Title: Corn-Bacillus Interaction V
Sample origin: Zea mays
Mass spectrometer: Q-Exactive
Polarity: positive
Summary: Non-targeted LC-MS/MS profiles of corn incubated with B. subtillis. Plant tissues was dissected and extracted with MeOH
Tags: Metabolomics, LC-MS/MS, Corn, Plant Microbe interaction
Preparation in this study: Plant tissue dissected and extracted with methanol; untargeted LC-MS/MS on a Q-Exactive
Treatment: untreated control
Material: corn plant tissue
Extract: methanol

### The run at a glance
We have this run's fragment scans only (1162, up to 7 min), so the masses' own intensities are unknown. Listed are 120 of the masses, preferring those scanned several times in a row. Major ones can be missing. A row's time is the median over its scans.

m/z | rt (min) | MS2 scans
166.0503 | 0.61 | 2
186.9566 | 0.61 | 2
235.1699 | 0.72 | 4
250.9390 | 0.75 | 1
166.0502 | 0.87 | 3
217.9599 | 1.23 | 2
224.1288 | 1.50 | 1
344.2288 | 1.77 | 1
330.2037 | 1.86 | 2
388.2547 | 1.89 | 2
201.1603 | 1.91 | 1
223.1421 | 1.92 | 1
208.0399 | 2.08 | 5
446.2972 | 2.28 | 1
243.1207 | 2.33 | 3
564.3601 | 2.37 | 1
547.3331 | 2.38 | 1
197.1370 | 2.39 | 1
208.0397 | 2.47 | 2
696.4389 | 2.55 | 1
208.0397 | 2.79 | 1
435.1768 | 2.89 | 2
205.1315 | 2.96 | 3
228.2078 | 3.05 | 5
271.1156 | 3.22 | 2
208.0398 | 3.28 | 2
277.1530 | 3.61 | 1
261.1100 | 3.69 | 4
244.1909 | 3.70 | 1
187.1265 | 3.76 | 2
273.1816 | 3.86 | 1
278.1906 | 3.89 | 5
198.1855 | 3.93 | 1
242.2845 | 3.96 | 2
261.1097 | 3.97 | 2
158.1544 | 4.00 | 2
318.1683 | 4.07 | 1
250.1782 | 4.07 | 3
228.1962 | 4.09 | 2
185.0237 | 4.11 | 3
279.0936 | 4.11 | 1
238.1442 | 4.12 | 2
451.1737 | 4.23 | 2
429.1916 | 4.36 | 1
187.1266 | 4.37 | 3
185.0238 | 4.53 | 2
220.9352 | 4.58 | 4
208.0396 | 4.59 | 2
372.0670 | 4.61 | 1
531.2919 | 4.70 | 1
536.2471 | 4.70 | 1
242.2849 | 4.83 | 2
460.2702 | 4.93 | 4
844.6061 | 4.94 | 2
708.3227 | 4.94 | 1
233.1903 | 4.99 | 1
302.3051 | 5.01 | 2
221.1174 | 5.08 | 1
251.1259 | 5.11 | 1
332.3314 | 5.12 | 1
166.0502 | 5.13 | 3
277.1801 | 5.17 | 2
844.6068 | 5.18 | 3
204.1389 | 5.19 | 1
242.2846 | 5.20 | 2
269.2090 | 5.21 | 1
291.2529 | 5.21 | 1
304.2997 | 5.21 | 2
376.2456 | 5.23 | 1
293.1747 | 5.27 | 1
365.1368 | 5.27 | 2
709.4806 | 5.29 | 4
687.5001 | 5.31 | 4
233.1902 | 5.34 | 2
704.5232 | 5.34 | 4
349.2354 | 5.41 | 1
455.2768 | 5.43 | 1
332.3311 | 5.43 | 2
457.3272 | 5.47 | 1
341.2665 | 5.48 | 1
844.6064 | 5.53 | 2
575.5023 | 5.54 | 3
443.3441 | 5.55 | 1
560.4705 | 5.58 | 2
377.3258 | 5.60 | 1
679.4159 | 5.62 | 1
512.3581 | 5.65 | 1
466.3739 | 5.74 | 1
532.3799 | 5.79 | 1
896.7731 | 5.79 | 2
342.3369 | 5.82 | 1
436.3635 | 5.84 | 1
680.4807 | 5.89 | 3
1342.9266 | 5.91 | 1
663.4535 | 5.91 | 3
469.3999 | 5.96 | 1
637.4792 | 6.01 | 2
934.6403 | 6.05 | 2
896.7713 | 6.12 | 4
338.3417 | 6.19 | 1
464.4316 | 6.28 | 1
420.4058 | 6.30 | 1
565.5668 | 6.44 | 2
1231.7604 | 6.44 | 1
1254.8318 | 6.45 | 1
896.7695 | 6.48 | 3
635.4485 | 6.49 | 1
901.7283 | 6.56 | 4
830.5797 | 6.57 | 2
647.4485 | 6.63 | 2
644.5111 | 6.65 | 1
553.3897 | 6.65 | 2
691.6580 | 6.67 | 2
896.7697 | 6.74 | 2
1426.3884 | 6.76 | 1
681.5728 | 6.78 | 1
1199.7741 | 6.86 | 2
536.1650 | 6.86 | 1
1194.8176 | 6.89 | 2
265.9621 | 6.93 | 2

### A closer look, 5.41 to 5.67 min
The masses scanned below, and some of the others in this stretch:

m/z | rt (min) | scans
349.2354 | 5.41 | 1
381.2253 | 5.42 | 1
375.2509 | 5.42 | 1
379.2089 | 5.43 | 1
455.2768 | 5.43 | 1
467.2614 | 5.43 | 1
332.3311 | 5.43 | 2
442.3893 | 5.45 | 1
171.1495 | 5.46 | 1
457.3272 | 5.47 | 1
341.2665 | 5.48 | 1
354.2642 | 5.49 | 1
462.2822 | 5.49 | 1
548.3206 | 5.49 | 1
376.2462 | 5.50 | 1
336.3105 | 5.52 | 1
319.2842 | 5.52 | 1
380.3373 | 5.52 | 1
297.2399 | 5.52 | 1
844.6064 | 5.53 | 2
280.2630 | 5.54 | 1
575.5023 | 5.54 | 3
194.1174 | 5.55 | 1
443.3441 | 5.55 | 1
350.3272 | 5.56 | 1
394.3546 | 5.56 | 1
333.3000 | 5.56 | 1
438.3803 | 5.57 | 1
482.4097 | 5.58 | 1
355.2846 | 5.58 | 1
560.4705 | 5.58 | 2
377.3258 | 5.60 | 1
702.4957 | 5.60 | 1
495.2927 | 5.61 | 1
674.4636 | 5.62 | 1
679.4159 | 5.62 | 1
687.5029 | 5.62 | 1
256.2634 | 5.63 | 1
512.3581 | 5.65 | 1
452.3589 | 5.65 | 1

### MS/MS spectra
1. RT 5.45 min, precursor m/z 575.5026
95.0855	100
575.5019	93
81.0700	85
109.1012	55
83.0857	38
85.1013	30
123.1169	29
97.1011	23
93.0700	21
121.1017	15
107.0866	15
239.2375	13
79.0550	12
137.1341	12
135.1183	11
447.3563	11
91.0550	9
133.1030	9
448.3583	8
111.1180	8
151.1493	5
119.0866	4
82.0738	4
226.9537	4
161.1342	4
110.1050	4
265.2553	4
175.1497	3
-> Best ion formula, uncertain: C37H67O4+. The call may need more than this one scan. Confidence 0.55.
Annotated peaks: 575.5019 = C37H67O4+ precursor; 239.2375 = C16H31O+; 151.1493 = C11H19+; 123.1169 = C9H15+; 121.1017 = C9H13+; 119.0866 = C9H11+; 109.1012 = C8H13+; 107.0866 = C8H11+; 97.1011 = C7H13+; 95.0855 = C7H11+; 93.0700 = C7H9+; 91.0550 = C7H7+; 85.1013 = C6H13+; 83.0857 = C6H11+; 81.0700 = C6H9+; 79.0550 = C6H7+

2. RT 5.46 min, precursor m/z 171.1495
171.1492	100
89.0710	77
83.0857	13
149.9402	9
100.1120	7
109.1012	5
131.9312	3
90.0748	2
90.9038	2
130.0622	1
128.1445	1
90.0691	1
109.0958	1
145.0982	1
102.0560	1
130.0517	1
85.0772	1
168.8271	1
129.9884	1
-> C9H19N2O+; most likely C9H18N2O as [M+H]+. No structure assigned. This scan alone may not settle the call. Confidence 0.91.
Annotated peaks: 171.1492 = C9H19N2O+ precursor; 109.1012 = C8H13+ (CH6N2O lost); 100.1120 = C6H14N+ (C3H5NO lost); 89.0710 = C3H9N2O+ (C6H10 lost); 83.0857 = C6H11+ (C3H8N2O lost)
Chance of each structure for C9H18N2O [M+H]+: 2-amino-N-cyclohexylpropanamide, CC(N)C(=O)NC1CCCCC1 (8%); 3-amino-N-cyclohexylpropanamide, NCCC(=O)NC1CCCCC1 (4%); 3-(cyclohexylamino)propanamide, NC(=O)CCNC1CCCCC1 (3%); other (85%)

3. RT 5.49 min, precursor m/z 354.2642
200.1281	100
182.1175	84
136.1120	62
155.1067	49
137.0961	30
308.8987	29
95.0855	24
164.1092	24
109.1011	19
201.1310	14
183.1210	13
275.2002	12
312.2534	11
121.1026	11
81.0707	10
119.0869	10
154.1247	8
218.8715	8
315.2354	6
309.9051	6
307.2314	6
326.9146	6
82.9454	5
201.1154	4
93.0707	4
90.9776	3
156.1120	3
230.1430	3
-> C20H36NO4+; most likely C20H35NO4 as [M+H]+. No structure assigned. Confidence 0.85.
Annotated peaks: 312.2534 = C18H34NO3+ (C2H2O lost); 275.2002 = C18H27O2+; 200.1281 = C10H18NO3+; 182.1175 = C10H16NO2+; 155.1067 = C9H15O2+; 137.0961 = C9H13O+; 136.1120 = C9H14N+; 109.1011 = C8H13+; 95.0855 = C7H11+; 81.0707 = C6H9+

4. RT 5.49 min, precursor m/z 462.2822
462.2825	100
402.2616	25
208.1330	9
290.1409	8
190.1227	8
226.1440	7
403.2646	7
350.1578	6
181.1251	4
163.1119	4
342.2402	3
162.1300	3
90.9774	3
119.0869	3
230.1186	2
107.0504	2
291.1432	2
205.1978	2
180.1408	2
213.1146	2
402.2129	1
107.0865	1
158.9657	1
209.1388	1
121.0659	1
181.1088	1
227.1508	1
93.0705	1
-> C24H41NNaO6+; most likely C24H41NO6 as [M+Na]+. No structure assigned. This scan alone may not settle the call. Confidence 0.75.
Annotated peaks: 462.2825 = C24H41NNaO6+ precursor; 402.2616 = C22H37NNaO4+ (C2H4O2 lost); 350.1578 = C16H25NNaO6+; 342.2402 = C20H33NNaO2+; 230.1186 = C14H16NO2+; 226.1440 = C12H20NO3+; 208.1330 = C12H18NO2+; 190.1227 = C12H16NO+; 163.1119 = C11H15O+; 107.0865 = C8H11+

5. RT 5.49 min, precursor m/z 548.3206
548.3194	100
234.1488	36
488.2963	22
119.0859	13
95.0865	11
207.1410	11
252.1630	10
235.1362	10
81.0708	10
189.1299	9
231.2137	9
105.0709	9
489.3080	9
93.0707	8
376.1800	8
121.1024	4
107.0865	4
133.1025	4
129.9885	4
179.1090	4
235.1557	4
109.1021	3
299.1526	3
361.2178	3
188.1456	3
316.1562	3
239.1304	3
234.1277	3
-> Best ion formula, uncertain: C28H47NNaO8+. This ion alone may not settle the call. Confidence 0.76.
Annotated peaks: 548.3194 = C28H47NNaO8+ precursor; 488.2963 = C26H43NNaO6+ (C2H4O2 lost); 235.1362 = C17H17N+•; 234.1488 = C14H20NO2+; 234.1277 = C17H16N+; 119.0859 = C9H11+; 109.1021 = C8H13+; 107.0865 = C8H11+; 105.0709 = C8H9+; 95.0865 = C7H11+; 93.0707 = C7H9+; 81.0708 = C6H9+

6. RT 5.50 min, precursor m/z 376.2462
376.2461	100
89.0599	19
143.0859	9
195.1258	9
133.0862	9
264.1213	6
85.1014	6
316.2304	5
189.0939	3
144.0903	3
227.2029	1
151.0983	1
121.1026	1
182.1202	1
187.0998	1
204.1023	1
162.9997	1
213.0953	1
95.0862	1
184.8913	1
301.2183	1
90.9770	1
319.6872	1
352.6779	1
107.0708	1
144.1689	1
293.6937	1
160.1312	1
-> Elutes with scan 3, and together they fit one molecule, C20H35NO4, as [M+H]+ there and [M+Na]+ here. So this ion is probably C20H35NNaO4+.
Annotated peaks: 376.2461 = C20H35NNaO4+ precursor; 301.2183 = C20H29O2+; 264.1213 = C12H19NNaO4+; 204.1023 = C12H14NO2+; 195.1258 = C11H17NO2+•; 162.9997 = C6H4NaO4+; 143.0859 = C11H11+; 107.0708 = C4H11O3+; 95.0862 = C7H11+; 85.1014 = C6H13+

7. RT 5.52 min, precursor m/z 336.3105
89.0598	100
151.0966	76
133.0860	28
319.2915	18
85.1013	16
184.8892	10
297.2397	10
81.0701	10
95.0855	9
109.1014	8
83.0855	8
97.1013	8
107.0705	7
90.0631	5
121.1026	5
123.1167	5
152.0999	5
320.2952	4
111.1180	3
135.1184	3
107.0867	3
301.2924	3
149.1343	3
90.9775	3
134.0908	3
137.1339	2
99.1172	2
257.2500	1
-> Tentatively Triethylene Glycol Monododecyl Ether, CCCCCCCCCCCCOCCOCCOCCO or a related isomer (C18H38O4, [M+NH4]+). Confidence 0.68. Class: Organooxygen compounds.
Annotated peaks: 151.0966 = C6H15O4+; 123.1167 = C9H15+; 109.1014 = C8H13+; 107.0705 = C4H11O3+; 97.1013 = C7H13+; 95.0855 = C7H11+; 85.1013 = C6H13+; 83.0855 = C6H11+; 81.0701 = C6H9+

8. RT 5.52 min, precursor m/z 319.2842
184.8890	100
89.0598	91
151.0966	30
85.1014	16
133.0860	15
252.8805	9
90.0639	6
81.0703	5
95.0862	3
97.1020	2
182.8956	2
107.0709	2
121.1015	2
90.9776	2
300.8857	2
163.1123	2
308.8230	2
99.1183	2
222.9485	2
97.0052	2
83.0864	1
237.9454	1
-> Appears at about the same time as scan 7, and the two masses fit one molecule, C18H38O4, as [M+NH4]+ there and [M+H]+ here. That would make the ion C18H39O4+.
Annotated peaks: 151.0966 = C6H15O4+; 85.1014 = C6H13+; 81.0703 = C6H9+

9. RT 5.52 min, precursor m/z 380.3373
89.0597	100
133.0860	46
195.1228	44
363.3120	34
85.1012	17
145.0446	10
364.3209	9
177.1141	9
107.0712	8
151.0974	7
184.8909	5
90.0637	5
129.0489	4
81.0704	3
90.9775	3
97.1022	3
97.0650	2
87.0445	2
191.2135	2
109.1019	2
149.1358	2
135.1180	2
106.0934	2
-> Likely 3,6,9,12-Tetraoxatetracosan-1-ol, CCCCCCCCCCCCOCCOCCOCCOCCO or a close isomer (C20H42O5, [M+NH4]+). Confidence 0.80. Class: Organooxygen compounds.
Annotated peaks: 363.3120 = C20H43O5+ (NH3 lost); 195.1228 = C8H19O5+; 151.0974 = C6H15O4+; 107.0712 = C4H11O3+; 85.1012 = C6H13+

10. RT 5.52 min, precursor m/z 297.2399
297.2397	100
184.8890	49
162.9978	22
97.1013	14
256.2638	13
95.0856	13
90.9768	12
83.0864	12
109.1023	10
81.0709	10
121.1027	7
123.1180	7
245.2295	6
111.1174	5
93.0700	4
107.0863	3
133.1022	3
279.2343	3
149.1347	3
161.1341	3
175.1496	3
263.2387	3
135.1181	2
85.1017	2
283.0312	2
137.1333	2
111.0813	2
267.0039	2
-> No confident match or formula.

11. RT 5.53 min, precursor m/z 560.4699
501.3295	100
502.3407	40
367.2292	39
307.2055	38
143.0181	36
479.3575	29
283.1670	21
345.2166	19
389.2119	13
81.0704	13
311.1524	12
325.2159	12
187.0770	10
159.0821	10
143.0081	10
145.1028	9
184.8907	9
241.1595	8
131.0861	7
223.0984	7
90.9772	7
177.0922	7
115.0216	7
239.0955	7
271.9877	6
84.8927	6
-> Best ion formula, uncertain: C32H66NO4S+. This scan alone may not settle the call. Some main peaks are unassigned, so the spectrum may be mixed.

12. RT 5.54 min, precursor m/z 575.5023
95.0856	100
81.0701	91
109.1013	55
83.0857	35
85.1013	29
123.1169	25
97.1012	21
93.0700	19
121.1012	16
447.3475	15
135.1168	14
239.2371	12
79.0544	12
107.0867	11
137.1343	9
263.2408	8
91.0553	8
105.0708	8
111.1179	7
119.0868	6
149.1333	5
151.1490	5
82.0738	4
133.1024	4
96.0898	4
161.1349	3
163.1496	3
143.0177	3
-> Candidate ion formulas, none certain: C37H67O4+, score 0.56. Under C37H67O4+: assigned product ions: 447.3475 C28H47O4+, 239.2371 C16H31O+, 151.1490 C11H19+, 149.1333 C11H17+, 135.1168 C10H15+, 123.1169 C9H15+, 121.1012 C9H13+, 111.1179 C8H15+, 109.1013 C8H13+, 105.0708 C8H9+, 97.1012 C7H13+, 95.0856 C7H11+, 93.0700 C7H9+, 91.0553 C7H7+, 85.1013 C6H13+, 83.0857 C6H11+, 81.0701 C6H9+, 79.0544 C6H7+.

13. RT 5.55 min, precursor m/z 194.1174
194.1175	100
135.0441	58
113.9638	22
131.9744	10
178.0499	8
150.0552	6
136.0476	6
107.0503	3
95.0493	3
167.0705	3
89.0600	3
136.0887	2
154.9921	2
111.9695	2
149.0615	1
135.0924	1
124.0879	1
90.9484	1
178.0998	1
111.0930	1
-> C11H16NO2+; most likely C11H15NO2 as [M+H]+. No structure assigned. Confidence 0.73.
Annotated peaks: 194.1175 = C11H16NO2+ precursor; 150.0552 = C8H8NO2+ (C3H8 lost); 135.0441 = C8H7O2+ (C3H9N lost); 95.0493 = C6H7O+ (C5H9NO lost)

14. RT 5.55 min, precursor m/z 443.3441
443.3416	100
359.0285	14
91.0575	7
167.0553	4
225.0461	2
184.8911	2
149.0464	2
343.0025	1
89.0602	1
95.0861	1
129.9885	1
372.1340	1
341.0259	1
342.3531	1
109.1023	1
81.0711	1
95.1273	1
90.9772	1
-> Likely siloxane background ion. Confidence 0.95.

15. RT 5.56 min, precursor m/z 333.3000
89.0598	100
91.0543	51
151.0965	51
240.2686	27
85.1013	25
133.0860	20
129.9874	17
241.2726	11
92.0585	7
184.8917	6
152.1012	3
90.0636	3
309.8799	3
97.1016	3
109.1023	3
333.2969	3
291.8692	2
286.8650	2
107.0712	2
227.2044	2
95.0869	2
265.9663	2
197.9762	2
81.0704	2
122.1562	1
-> Tentatively 2-[2-(2-tridecoxyethoxy)ethoxy]ethanol, CCCCCCCCCCCCCOCCOCCOCCO or a related isomer (C19H40O4, [M+H]+). Confidence 0.61. Class: Organooxygen compounds.
Annotated peaks: 333.2969 = C19H41O4+ precursor; 151.0965 = C6H15O4+; 91.0543 = C7H7+; 85.1013 = C6H13+

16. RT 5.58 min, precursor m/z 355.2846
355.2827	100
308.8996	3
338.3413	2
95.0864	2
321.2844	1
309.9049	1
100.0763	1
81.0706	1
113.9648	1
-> Comes out with scan 15, and the two masses fit one molecule, C19H40O4, as [M+H]+ there and [M+Na]+ here. From this scan alone: Ion formula C21H39O4+; adduct and structure open. This scan alone may not settle the call.

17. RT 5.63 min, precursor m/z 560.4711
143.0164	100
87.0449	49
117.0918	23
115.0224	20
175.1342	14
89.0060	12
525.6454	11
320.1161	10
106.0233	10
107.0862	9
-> Tentatively dodecyl 3-(3-oxo-3-tetradecoxypropyl)sulfanylpropanoate, CCCCCCCCCCCCCCOC(=O)CCSCCC(=O)OCCCCCCCCCCCC or a related isomer (C32H62O4S, [M+NH4]+). This scan alone may not settle the call. Confidence 0.61.
Annotated peaks: 143.0164 = C6H7O2S+; 117.0918 = C6H13O2+; 107.0862 = C8H11+; 89.0060 = C3H5OS+; 87.0449 = C4H7O2+

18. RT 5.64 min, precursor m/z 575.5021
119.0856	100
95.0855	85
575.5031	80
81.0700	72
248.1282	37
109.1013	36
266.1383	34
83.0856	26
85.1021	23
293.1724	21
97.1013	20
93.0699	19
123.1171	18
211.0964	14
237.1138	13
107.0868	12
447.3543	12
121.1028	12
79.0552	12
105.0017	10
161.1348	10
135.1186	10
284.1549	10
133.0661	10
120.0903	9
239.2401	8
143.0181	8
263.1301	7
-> Not annotated.

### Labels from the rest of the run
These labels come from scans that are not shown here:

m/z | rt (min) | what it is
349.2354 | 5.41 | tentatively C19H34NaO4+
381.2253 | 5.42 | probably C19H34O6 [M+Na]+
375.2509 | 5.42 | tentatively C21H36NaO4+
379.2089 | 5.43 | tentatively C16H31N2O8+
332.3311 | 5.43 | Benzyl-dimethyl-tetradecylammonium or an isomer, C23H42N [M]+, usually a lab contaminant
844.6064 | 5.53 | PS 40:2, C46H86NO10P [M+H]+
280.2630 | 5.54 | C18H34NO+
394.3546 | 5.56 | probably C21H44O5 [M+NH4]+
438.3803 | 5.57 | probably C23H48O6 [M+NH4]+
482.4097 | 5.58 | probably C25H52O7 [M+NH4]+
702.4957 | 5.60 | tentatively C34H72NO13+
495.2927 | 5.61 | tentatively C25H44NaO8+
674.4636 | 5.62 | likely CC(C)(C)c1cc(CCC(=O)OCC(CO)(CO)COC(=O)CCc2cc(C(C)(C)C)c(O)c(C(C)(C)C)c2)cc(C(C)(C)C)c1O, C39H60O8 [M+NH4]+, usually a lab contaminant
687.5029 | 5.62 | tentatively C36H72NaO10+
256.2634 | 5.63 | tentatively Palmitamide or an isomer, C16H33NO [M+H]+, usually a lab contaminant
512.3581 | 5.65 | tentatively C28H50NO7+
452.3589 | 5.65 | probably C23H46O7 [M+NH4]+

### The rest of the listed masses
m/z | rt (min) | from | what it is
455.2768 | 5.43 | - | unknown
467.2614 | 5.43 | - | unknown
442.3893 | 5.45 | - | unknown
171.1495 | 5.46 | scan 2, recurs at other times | probably C9H18N2O [M+H]+ (perhaps background, or a peak's tail)
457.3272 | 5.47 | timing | probably [M+NH4]+ of the molecule that gives 462.2822 (C24H41NO6)
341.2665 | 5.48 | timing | probably [M+Na]+ of the molecule that gives 336.3105 (tentatively Triethylene Glycol Monododecyl Ether or an isomer), usually a lab contaminant
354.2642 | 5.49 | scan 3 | probably C20H35NO4 [M+H]+
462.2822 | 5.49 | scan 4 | probably C24H41NO6 [M+Na]+
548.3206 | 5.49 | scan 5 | tentatively C28H47NNaO8+
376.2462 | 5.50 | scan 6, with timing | probably [M+Na]+ of the molecule that gives 354.2642 (C20H35NO4)
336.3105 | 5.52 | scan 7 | tentatively Triethylene Glycol Monododecyl Ether or an isomer, C18H38O4 [M+NH4]+, usually a lab contaminant
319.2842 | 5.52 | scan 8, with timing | probably [M+H]+ of the molecule that gives 336.3105 (tentatively Triethylene Glycol Monododecyl Ether or an isomer), usually a lab contaminant
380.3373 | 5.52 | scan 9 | likely 3,6,9,12-Tetraoxatetracosan-1-ol or an isomer, C20H42O5 [M+NH4]+, usually a lab contaminant
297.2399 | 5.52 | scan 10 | unknown
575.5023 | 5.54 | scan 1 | tentatively C37H67O4+
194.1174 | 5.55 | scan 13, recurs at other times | probably C11H15NO2 [M+H]+ (perhaps background, or a peak's tail)
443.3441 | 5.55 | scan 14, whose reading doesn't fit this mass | unknown
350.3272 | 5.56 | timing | probably [M+NH4]+ of the molecule that gives 333.3000 (tentatively 2-[2-(2-tridecoxyethoxy)ethoxy]ethanol or an isomer), usually a lab contaminant
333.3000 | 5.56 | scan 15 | tentatively 2-[2-(2-tridecoxyethoxy)ethoxy]ethanol or an isomer, C19H40O4 [M+H]+, usually a lab contaminant
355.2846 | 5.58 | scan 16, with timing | probably C21H39O4+, though it may just be [M+Na]+ of the molecule that gives 333.3000 (tentatively 2-[2-(2-tridecoxyethoxy)ethoxy]ethanol or an isomer), usually a lab contaminant
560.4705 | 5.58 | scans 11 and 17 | tentatively dodecyl 3-(3-oxo-3-tetradecoxypropyl)sulfanylpropanoate or an isomer, C32H62O4S [M+NH4]+, usually a lab contaminant
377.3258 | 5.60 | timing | probably [M+H]+ of the molecule that gives 394.3546 (C21H44O5)
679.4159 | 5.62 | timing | probably [M+Na]+ of the molecule that gives 674.4636 (C39H60O8), usually a lab contaminant

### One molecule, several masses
- At 5.49 min, 2 masses probably come from one molecule, C20H35NO4: 354.2642 [M+H]+ and 376.2462 [M+Na]+.
- At 5.49 min, 2 masses probably come from one molecule, C24H41NO6: 462.2822 [M+Na]+ and 457.3272 [M+NH4]+.
- At 5.52 min, 3 masses probably come from one molecule, tentatively Triethylene Glycol Monododecyl Ether or an isomer (C18H38O4), usually a lab contaminant: 336.3105 [M+NH4]+, 319.2842 [M+H]+ and 341.2665 [M+Na]+.
- At 5.56 min, 2 masses probably come from one molecule, C21H44O5: 394.3546 [M+NH4]+ and 377.3258 [M+H]+.
- At 5.56 min, 2 masses probably come from one molecule, tentatively 2-[2-(2-tridecoxyethoxy)ethoxy]ethanol or an isomer (C19H40O4), usually a lab contaminant: 333.3000 [M+H]+ and 350.3272 [M+NH4]+.
- At 5.62 min, 2 masses probably come from one molecule, likely CC(C)(C)c1cc(CCC(=O)OCC(CO)(CO)COC(=O)CCc2cc(C(C)(C)C)c(O)c(C(C)(C)C)c2)cc(C(C)(C)C)c1O (C39H60O8), usually a lab contaminant: 674.4636 [M+NH4]+ and 679.4159 [M+Na]+.